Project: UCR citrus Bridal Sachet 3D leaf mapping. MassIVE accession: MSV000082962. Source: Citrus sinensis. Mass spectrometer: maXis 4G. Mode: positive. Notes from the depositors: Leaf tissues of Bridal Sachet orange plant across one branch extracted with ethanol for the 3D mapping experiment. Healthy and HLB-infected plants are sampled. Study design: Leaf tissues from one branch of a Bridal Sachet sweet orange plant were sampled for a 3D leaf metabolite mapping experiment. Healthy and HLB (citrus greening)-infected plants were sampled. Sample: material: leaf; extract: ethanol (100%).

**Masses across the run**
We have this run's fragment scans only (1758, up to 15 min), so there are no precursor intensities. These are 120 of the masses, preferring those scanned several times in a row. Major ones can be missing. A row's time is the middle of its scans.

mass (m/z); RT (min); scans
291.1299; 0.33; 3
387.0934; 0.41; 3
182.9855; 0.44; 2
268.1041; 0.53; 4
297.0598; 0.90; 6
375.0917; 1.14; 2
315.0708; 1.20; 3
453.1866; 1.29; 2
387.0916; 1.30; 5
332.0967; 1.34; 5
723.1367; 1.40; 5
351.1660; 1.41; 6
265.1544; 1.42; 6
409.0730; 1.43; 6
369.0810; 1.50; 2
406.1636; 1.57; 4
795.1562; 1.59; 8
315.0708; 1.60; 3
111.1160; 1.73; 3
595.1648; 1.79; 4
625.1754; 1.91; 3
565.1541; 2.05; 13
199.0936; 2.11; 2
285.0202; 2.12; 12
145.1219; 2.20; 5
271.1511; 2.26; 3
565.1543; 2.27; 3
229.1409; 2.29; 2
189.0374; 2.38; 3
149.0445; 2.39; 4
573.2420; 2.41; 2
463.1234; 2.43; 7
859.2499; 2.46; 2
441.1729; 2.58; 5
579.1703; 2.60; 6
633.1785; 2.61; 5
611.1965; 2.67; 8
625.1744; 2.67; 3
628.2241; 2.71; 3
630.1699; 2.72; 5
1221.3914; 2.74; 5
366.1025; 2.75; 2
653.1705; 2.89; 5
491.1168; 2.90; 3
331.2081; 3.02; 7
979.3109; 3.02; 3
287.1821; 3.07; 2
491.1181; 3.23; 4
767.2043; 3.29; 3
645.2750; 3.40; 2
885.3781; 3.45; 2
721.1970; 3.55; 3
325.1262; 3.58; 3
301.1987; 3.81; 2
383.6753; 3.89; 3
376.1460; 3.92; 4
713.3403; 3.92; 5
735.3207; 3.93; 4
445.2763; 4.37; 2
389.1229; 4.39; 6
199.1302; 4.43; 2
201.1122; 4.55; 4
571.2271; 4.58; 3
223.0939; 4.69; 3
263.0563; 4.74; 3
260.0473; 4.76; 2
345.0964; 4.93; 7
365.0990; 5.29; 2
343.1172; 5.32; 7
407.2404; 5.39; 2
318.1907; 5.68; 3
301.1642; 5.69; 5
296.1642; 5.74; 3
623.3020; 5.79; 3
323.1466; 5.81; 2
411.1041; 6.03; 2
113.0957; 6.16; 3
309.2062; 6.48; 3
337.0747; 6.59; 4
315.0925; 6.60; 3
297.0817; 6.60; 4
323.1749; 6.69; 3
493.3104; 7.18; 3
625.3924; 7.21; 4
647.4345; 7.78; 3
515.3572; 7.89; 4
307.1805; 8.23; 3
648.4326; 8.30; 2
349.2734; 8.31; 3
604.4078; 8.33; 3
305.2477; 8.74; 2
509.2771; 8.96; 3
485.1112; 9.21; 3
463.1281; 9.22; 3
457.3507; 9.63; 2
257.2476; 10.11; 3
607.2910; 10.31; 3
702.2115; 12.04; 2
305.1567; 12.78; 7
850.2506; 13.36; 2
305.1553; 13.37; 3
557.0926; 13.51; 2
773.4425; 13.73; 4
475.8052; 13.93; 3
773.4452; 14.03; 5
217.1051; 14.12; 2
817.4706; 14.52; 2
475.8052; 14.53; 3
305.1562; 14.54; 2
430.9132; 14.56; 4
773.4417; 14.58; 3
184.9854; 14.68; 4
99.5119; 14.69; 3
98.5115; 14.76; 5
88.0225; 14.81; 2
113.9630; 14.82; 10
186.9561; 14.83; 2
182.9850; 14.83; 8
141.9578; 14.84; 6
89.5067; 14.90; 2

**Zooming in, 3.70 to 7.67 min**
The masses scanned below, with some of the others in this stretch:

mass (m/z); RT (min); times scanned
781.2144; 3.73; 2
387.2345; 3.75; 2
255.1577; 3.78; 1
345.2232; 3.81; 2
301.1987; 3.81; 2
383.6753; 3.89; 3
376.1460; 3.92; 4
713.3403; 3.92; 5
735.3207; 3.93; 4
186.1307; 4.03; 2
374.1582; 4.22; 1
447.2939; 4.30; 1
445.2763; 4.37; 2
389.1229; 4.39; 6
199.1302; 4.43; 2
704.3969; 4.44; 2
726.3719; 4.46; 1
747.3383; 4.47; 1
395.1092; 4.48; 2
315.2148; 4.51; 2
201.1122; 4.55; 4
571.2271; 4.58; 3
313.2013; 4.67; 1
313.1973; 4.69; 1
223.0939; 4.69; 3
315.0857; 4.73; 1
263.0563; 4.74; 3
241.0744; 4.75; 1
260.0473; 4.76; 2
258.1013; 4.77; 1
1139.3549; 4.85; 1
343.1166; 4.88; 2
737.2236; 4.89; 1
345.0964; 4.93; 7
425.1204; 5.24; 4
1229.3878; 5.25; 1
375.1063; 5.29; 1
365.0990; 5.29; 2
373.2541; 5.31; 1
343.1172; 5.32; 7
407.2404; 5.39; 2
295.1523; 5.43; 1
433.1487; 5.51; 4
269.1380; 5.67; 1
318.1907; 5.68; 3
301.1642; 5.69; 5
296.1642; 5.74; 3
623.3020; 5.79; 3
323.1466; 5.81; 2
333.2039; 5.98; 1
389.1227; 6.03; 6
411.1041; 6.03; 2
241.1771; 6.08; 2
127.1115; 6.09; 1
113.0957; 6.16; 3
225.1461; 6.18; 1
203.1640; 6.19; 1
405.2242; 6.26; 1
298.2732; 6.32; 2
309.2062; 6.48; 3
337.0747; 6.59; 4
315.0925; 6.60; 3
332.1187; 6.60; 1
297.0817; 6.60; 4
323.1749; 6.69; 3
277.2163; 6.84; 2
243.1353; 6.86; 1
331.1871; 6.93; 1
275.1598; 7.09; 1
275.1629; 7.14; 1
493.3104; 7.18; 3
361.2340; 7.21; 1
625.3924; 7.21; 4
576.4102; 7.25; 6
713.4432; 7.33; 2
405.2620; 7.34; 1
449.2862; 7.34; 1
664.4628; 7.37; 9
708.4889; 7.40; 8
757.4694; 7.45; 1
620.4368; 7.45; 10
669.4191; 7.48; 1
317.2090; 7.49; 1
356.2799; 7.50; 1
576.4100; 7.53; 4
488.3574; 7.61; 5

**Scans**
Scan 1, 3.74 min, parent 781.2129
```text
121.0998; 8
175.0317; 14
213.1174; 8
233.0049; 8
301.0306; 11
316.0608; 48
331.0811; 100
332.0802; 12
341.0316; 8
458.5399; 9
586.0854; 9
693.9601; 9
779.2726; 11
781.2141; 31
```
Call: Tentative composition C35H41O20+. This scan alone may not settle the call.

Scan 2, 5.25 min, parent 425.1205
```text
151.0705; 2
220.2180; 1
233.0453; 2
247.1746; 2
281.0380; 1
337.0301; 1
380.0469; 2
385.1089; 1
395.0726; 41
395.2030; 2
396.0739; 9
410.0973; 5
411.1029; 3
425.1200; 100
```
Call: C21H22NaO8+; most likely C21H22O8 as [M+Na]+. No structure assigned. This scan alone may not settle the call.

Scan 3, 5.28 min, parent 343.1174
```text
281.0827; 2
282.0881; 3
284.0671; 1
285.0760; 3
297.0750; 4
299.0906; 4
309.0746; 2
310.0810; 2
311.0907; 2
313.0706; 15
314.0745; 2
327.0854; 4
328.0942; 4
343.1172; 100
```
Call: Assigned product ions: 313.0706 C17H13O6+, 297.0750 C17H13O5+. Putatively Scutellarein tetramethyl ether (C19H18O6, [M+H]+): COc1ccc(-c2cc(=O)c3c(OC)c(OC)c(OC)cc3o2)cc1

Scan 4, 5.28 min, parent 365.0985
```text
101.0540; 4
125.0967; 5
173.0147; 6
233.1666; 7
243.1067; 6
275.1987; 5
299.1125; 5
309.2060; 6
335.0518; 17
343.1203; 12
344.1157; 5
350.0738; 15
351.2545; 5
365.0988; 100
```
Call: Appears at about the same time as scan 3, and together they fit one molecule, C19H18O6, as [M+H]+ there and [M+Na]+ here. The ion is then C19H18NaO6+.

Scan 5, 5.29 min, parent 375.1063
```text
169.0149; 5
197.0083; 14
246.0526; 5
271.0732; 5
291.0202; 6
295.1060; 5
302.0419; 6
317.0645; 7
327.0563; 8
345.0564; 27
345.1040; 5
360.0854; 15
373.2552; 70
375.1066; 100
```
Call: Ion formula C19H19O8+; adduct and structure open. This scan alone may not settle the call.

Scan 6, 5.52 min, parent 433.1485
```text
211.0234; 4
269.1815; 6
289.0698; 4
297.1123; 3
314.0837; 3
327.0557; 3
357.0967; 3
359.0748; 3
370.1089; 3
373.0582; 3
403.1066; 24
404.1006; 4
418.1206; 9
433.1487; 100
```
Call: Fragments: 359.0748 C18H15O8+, 357.0967 C19H17O7+, 297.1123 C18H17O4+, 289.0698 C15H13O6+, 211.0234 C9H7O6+. C22H25O9+; most likely C22H24O9 as [M+H]+. No structure assigned.

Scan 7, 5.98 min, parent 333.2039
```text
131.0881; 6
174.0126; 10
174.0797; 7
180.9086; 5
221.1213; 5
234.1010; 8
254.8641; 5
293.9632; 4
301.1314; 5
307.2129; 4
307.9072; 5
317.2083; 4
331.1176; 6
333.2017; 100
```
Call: Tentative composition C20H29O4+. This scan alone may not settle the call.

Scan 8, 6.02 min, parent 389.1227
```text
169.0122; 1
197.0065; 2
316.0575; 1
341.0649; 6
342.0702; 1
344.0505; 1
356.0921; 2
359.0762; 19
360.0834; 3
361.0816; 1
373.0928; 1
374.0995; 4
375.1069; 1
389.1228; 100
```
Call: Peaks explained: 359.0762 C18H15O8+, 341.0649 C18H13O7+. [M+H]+, C20H20O8, COc1ccc(-c2cc(=O)c3c(O)c(OC)c(OC)c(OC)c3o2)cc1OC, 5-Demethylnobiletin [level 2]

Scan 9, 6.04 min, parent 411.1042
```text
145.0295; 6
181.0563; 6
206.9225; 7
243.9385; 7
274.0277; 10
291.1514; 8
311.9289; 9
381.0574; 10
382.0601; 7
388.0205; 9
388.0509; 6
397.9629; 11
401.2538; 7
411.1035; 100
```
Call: Elutes with scan 8, and together they fit one molecule, C20H20O8, as [M+H]+ there and [M+Na]+ here. So this ion is probably C20H20NaO8+.

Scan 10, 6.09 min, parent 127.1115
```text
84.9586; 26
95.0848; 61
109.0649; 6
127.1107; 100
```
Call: C8H15O+; most likely C8H14O as [M+H]+. No structure assigned.

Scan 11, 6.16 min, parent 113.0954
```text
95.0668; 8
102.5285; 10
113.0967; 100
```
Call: Ion formula C7H13O+; adduct and structure open. This scan alone may not settle the call.

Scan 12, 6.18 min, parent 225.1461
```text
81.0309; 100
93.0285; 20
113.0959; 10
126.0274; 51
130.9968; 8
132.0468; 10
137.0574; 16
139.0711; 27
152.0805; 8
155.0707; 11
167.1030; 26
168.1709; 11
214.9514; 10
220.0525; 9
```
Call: Tentative composition C11H22NaO3+. Another ion of the same compound would help confirm this.

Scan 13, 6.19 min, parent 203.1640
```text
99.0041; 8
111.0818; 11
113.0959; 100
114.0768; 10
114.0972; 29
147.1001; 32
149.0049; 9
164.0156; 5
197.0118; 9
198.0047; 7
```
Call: Peaks explained: 147.1001 C7H15O3+, 113.0959 C7H13O+. Tentative composition C11H23O3+.
Structure candidates for C11H22O3 [M+H]+, most likely first:
  tert-butyl 4,4-dimethylpentaneperoxoate, CC(C)(C)CCC(=O)OOC(C)(C)C: 14%
  none of these: 86%

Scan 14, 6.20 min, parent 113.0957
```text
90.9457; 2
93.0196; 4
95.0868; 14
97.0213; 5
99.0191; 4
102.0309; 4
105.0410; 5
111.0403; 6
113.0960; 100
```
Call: Ion formula C7H13O+; adduct and structure open. This scan alone may not settle the call.

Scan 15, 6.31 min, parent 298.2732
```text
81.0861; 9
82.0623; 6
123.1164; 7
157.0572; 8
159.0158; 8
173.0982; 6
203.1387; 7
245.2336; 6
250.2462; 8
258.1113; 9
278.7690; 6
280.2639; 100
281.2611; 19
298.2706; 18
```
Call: Assigned product ions: 280.2639 C18H34NO+, 123.1164 C9H15+. C18H36NO2+; most likely C18H35NO2 as [M+H]+. No structure assigned.

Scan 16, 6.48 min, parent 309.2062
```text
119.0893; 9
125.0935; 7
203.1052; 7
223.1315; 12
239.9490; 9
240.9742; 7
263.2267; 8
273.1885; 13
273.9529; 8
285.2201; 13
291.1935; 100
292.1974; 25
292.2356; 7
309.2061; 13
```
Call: Fragment formulas: 291.1935 C18H27O3+, 223.1315 C13H19O3+. Tentative composition C18H29O4+.

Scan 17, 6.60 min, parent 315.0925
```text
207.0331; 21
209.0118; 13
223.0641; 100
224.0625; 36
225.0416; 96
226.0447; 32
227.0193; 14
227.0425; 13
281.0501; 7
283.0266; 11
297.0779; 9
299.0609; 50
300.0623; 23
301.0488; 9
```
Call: Reads as siloxane background ion.

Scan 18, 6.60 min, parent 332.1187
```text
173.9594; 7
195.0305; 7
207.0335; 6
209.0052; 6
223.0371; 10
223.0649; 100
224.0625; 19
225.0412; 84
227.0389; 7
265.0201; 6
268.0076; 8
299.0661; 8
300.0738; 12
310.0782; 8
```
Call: Reads as siloxane background ion.

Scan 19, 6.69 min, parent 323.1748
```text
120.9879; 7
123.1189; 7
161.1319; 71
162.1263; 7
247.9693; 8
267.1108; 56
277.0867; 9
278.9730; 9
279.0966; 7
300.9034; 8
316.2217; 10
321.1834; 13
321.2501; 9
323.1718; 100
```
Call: C20H23N2O2+; most likely C20H22N2O2 as [M+H]+. No structure assigned. This scan alone may not settle the call.

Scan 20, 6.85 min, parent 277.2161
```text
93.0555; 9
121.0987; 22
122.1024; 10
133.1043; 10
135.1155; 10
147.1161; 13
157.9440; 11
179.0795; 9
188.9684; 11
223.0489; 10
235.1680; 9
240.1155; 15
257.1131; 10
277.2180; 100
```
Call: Ion formula C18H29O2+; adduct and structure open. This scan alone may not settle the call.

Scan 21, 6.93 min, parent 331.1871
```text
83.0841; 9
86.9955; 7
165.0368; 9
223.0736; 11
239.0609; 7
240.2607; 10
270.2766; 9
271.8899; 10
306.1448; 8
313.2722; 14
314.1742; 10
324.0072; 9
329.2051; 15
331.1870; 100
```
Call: Tentative composition C20H27O4+. This scan alone may not settle the call.

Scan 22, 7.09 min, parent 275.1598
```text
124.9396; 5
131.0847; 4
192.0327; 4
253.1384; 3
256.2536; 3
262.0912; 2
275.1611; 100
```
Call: Ion formula C15H24NaO3+; adduct and structure open. Another ion of the same compound would help confirm this.

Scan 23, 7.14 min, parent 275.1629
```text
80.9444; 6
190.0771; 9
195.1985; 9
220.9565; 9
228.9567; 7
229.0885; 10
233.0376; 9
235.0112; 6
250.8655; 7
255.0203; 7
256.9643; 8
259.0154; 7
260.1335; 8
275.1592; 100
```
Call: Ion formula C15H24NaO3+; adduct and structure open. Another ion of the same compound would help confirm this.

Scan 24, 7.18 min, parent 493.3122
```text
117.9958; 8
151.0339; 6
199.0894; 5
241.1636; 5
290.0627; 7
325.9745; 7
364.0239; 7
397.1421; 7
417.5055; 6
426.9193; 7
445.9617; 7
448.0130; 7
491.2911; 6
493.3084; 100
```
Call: Ion formula C26H46NaO7+; adduct and structure open. Another ion of the same compound would help confirm this.

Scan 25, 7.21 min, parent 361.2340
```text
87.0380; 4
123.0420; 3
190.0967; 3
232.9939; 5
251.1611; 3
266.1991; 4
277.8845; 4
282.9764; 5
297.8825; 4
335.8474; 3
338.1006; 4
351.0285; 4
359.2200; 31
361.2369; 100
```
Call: Tentative composition C20H34NaO4+. This scan alone may not settle the call.

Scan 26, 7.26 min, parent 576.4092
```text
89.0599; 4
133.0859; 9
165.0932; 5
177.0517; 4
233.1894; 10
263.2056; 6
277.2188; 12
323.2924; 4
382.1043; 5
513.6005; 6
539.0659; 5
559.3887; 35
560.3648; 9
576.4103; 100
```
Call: Ion formula C30H58NO9+; adduct and structure open. This scan alone may not settle the call.

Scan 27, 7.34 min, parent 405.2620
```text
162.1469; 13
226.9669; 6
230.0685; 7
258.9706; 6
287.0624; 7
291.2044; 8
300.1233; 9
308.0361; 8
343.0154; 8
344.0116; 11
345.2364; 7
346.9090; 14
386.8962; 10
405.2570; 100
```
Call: Tentative composition C22H38NaO5+. Another ion of the same compound would help confirm this.

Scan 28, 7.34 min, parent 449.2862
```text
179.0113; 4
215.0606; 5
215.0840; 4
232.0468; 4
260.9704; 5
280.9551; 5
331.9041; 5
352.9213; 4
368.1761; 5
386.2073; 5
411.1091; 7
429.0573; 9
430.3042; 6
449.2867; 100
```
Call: Ion formula C24H42NaO6+; adduct and structure open. Another ion of the same compound would help confirm this.

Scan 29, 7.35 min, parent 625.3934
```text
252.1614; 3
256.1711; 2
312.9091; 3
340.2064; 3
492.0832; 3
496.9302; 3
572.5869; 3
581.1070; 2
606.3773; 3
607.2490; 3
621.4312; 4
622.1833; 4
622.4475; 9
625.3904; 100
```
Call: Tentative composition C32H58NaO10+. Another ion of the same compound would help confirm this.

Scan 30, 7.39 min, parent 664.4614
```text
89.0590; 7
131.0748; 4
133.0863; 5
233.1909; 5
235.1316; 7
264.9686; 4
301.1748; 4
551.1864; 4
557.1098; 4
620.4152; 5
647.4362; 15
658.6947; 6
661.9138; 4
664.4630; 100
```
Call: Tentative composition C34H66NO11+. This scan alone may not settle the call.

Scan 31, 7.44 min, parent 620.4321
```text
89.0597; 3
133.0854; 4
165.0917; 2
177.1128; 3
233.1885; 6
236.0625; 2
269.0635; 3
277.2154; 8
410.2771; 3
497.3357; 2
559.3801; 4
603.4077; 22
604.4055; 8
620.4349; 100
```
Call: Ion formula C32H62NO10+; adduct and structure open. This scan alone may not settle the call.

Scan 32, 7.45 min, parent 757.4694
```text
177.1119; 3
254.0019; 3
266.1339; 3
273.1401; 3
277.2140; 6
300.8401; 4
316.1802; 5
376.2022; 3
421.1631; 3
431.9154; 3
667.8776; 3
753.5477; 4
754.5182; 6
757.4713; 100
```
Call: Tentative composition C38H70NaO13+. Another ion of the same compound would help confirm this.

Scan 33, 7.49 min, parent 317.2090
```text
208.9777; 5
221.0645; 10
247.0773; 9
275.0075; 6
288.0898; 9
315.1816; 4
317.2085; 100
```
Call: Tentative composition C18H30NaO3+. Another ion of the same compound would help confirm this.

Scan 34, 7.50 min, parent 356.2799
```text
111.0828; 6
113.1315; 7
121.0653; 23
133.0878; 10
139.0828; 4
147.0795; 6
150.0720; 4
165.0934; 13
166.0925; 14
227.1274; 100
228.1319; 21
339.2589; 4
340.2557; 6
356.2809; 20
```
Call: Ion formula C20H38NO4+; adduct and structure open. This scan alone may not settle the call.

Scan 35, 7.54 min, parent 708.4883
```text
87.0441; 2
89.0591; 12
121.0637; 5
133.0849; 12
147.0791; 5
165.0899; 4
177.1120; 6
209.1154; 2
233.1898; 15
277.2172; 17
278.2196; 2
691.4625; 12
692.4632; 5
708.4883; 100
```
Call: Fragments: 277.2172 C18H29O2+, 233.1898 C16H25O+. [M+NH4]+ of C36H66O12; best candidate, uncertain: Octoxynol-11, CC(C)(C)CC(C)(C)c1ccc(OCCOCCOCCOCCOCCOCCOCCOCCOCCOCCOCCO)cc1.
Structure candidates for C36H66O12 [M+NH4]+, most likely first:
  Octoxynol-11, CC(C)(C)CC(C)(C)c1ccc(OCCOCCOCCOCCOCCOCCOCCOCCOCCOCCOCCO)cc1: 50%
  CCCCCCCCc1ccc(OCCOCCOCCOCCOCCOCCOCCOCCOCCOCCOCCO)cc1: 11%
  none of these: 39%

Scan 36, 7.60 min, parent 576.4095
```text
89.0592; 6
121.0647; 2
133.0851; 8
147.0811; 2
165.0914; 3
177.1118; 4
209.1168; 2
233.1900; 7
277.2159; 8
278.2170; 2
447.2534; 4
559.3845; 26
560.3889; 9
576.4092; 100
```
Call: Assigned ions: 559.3845 C30H55O9+, 277.2159 C18H29O2+, 133.0851 C6H13O3+. Likely Anapoe-X-114, CC(C)(C)CC(C)(C)c1ccc(OCCOCCOCCOCCOCCOCCOCCOCCO)cc1 (C30H54O9, [M+NH4]+).
Structure candidates for C30H54O9 [M+NH4]+, most likely first:
  Anapoe-X-114, CC(C)(C)CC(C)(C)c1ccc(OCCOCCOCCOCCOCCOCCOCCOCCO)cc1: 75%
  CCCCCCCCc1ccc(OCCOCCOCCOCCOCCOCCOCCOCCO)cc1: 4%
  none of these: 21%

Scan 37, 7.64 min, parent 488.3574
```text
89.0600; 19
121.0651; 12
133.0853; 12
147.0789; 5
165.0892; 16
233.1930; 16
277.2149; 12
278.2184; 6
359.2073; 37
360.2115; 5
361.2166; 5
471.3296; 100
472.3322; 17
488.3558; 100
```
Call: Assigned ions: 471.3296 C26H47O7+, 359.2073 C18H31O7+, 165.0892 C10H13O2+, 121.0651 C8H9O+. Likely CC(C)(C)CC(C)(C)c1ccc(OCCOCCOCCOCCOCCOCCO)cc1 (C26H46O7, [M+NH4]+). Class: Benzene and substituted derivatives.
Structure candidates for C26H46O7 [M+NH4]+, most likely first:
  CC(C)(C)CC(C)(C)c1ccc(OCCOCCOCCOCCOCCOCCO)cc1: 75%
  none of these: 25%

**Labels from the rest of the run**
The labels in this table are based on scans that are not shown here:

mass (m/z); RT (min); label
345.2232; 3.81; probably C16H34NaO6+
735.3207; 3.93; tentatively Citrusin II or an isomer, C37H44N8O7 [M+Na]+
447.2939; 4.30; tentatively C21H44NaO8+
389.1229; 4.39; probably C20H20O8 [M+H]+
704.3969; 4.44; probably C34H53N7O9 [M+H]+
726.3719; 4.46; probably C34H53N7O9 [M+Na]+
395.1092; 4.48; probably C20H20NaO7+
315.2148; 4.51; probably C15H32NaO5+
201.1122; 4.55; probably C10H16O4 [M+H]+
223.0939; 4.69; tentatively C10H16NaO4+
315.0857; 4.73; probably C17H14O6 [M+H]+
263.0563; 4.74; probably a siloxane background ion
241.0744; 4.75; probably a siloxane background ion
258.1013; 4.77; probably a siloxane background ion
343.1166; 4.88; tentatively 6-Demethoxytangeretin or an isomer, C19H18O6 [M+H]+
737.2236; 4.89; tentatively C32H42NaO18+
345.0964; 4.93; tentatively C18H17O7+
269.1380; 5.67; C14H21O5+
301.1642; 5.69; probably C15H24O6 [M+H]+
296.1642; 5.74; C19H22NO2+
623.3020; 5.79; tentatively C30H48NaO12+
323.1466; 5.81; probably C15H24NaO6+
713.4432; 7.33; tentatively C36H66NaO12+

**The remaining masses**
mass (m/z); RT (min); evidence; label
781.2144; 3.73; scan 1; tentatively C35H41O20+
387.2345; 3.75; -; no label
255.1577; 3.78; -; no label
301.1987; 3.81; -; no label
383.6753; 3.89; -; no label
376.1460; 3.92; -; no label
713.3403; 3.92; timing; probably [M+H]+ of the molecule that gives 735.3207 (tentatively Citrusin II or an isomer)
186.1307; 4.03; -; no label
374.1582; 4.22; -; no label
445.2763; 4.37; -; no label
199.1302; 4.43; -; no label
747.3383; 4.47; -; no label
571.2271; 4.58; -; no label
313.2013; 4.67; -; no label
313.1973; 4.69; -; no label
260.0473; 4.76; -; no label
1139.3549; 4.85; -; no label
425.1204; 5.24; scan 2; probably C21H22O8 [M+Na]+
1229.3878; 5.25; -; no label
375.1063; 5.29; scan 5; probably C19H19O8+
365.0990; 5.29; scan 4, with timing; probably [M+Na]+ of the molecule that gives 343.1172 (putatively Scutellarein tetramethyl ether)
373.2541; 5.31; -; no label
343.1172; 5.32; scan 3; putatively Scutellarein tetramethyl ether, C19H18O6 [M+H]+
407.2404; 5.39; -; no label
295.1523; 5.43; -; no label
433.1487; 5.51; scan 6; probably C22H24O9 [M+H]+
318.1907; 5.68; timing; probably [M+NH4]+ of the molecule that gives 301.1642 (C15H24O6)
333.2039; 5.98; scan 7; tentatively C20H29O4+
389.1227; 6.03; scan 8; putatively 5-Demethylnobiletin, C20H20O8 [M+H]+
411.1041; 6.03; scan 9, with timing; probably [M+Na]+ of the molecule that gives 389.1227 (putatively 5-Demethylnobiletin)
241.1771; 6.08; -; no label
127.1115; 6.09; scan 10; probably C8H14O [M+H]+
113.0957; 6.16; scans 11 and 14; probably C7H13O+
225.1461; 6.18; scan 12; tentatively C11H22NaO3+
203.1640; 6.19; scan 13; tentatively C11H23O3+
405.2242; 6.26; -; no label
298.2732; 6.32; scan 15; probably C18H35NO2 [M+H]+
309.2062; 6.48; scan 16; tentatively C18H29O4+
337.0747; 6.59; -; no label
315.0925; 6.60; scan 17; probably a siloxane background ion
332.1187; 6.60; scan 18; probably a siloxane background ion
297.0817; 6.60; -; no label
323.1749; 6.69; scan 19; probably C20H22N2O2 [M+H]+
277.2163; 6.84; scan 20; probably C18H29O2+
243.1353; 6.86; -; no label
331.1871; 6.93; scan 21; tentatively C20H27O4+
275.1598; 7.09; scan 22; probably C15H24NaO3+
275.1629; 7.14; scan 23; probably C15H24NaO3+
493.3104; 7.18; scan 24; probably C26H46NaO7+
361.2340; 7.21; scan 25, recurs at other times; tentatively C20H34NaO4+ (perhaps background, or a peak's tail)
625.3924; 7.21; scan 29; tentatively C32H58NaO10+
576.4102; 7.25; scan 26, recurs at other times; probably C30H58NO9+ (perhaps background, or a peak's tail)
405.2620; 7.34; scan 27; tentatively C22H38NaO5+
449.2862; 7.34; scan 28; probably C24H42NaO6+
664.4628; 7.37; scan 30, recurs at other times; tentatively C34H66NO11+ (perhaps background, or a peak's tail)
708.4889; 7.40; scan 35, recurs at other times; tentatively Octoxynol-11, C36H66O12 [M+NH4]+, usually a lab contaminant (perhaps background, or a peak's tail)
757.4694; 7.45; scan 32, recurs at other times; tentatively C38H70NaO13+ (perhaps background, or a peak's tail)
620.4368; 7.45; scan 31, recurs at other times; probably C32H62NO10+ (perhaps background, or a peak's tail)
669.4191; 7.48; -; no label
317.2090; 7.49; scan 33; tentatively C18H30NaO3+
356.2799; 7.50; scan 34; probably C20H38NO4+
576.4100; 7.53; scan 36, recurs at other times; likely Anapoe-X-114, C30H54O9 [M+NH4]+, usually a lab contaminant (perhaps background, or a peak's tail)
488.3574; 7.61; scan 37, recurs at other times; likely CC(C)(C)CC(C)(C)c1ccc(OCCOCCOCCOCCOCCOCCO)cc1, C26H46O7 [M+NH4]+, usually a lab contaminant (perhaps background, or a peak's tail)

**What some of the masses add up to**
- At 3.93 min, 2 masses probably come from one molecule, tentatively Citrusin II or an isomer (C37H44N8O7): 735.3207 [M+Na]+ and 713.3403 [M+H]+.
- At 5.32 min, 2 masses probably come from one molecule, putatively Scutellarein tetramethyl ether (C19H18O6): 343.1172 [M+H]+ and 365.0990 [M+Na]+.
- At 5.69 min, 2 masses probably come from one molecule, C15H24O6: 301.1642 [M+H]+ and 318.1907 [M+NH4]+.
- At 6.03 min, 2 masses probably come from one molecule, putatively 5-Demethylnobiletin (C20H20O8): 389.1227 [M+H]+ and 411.1041 [M+Na]+.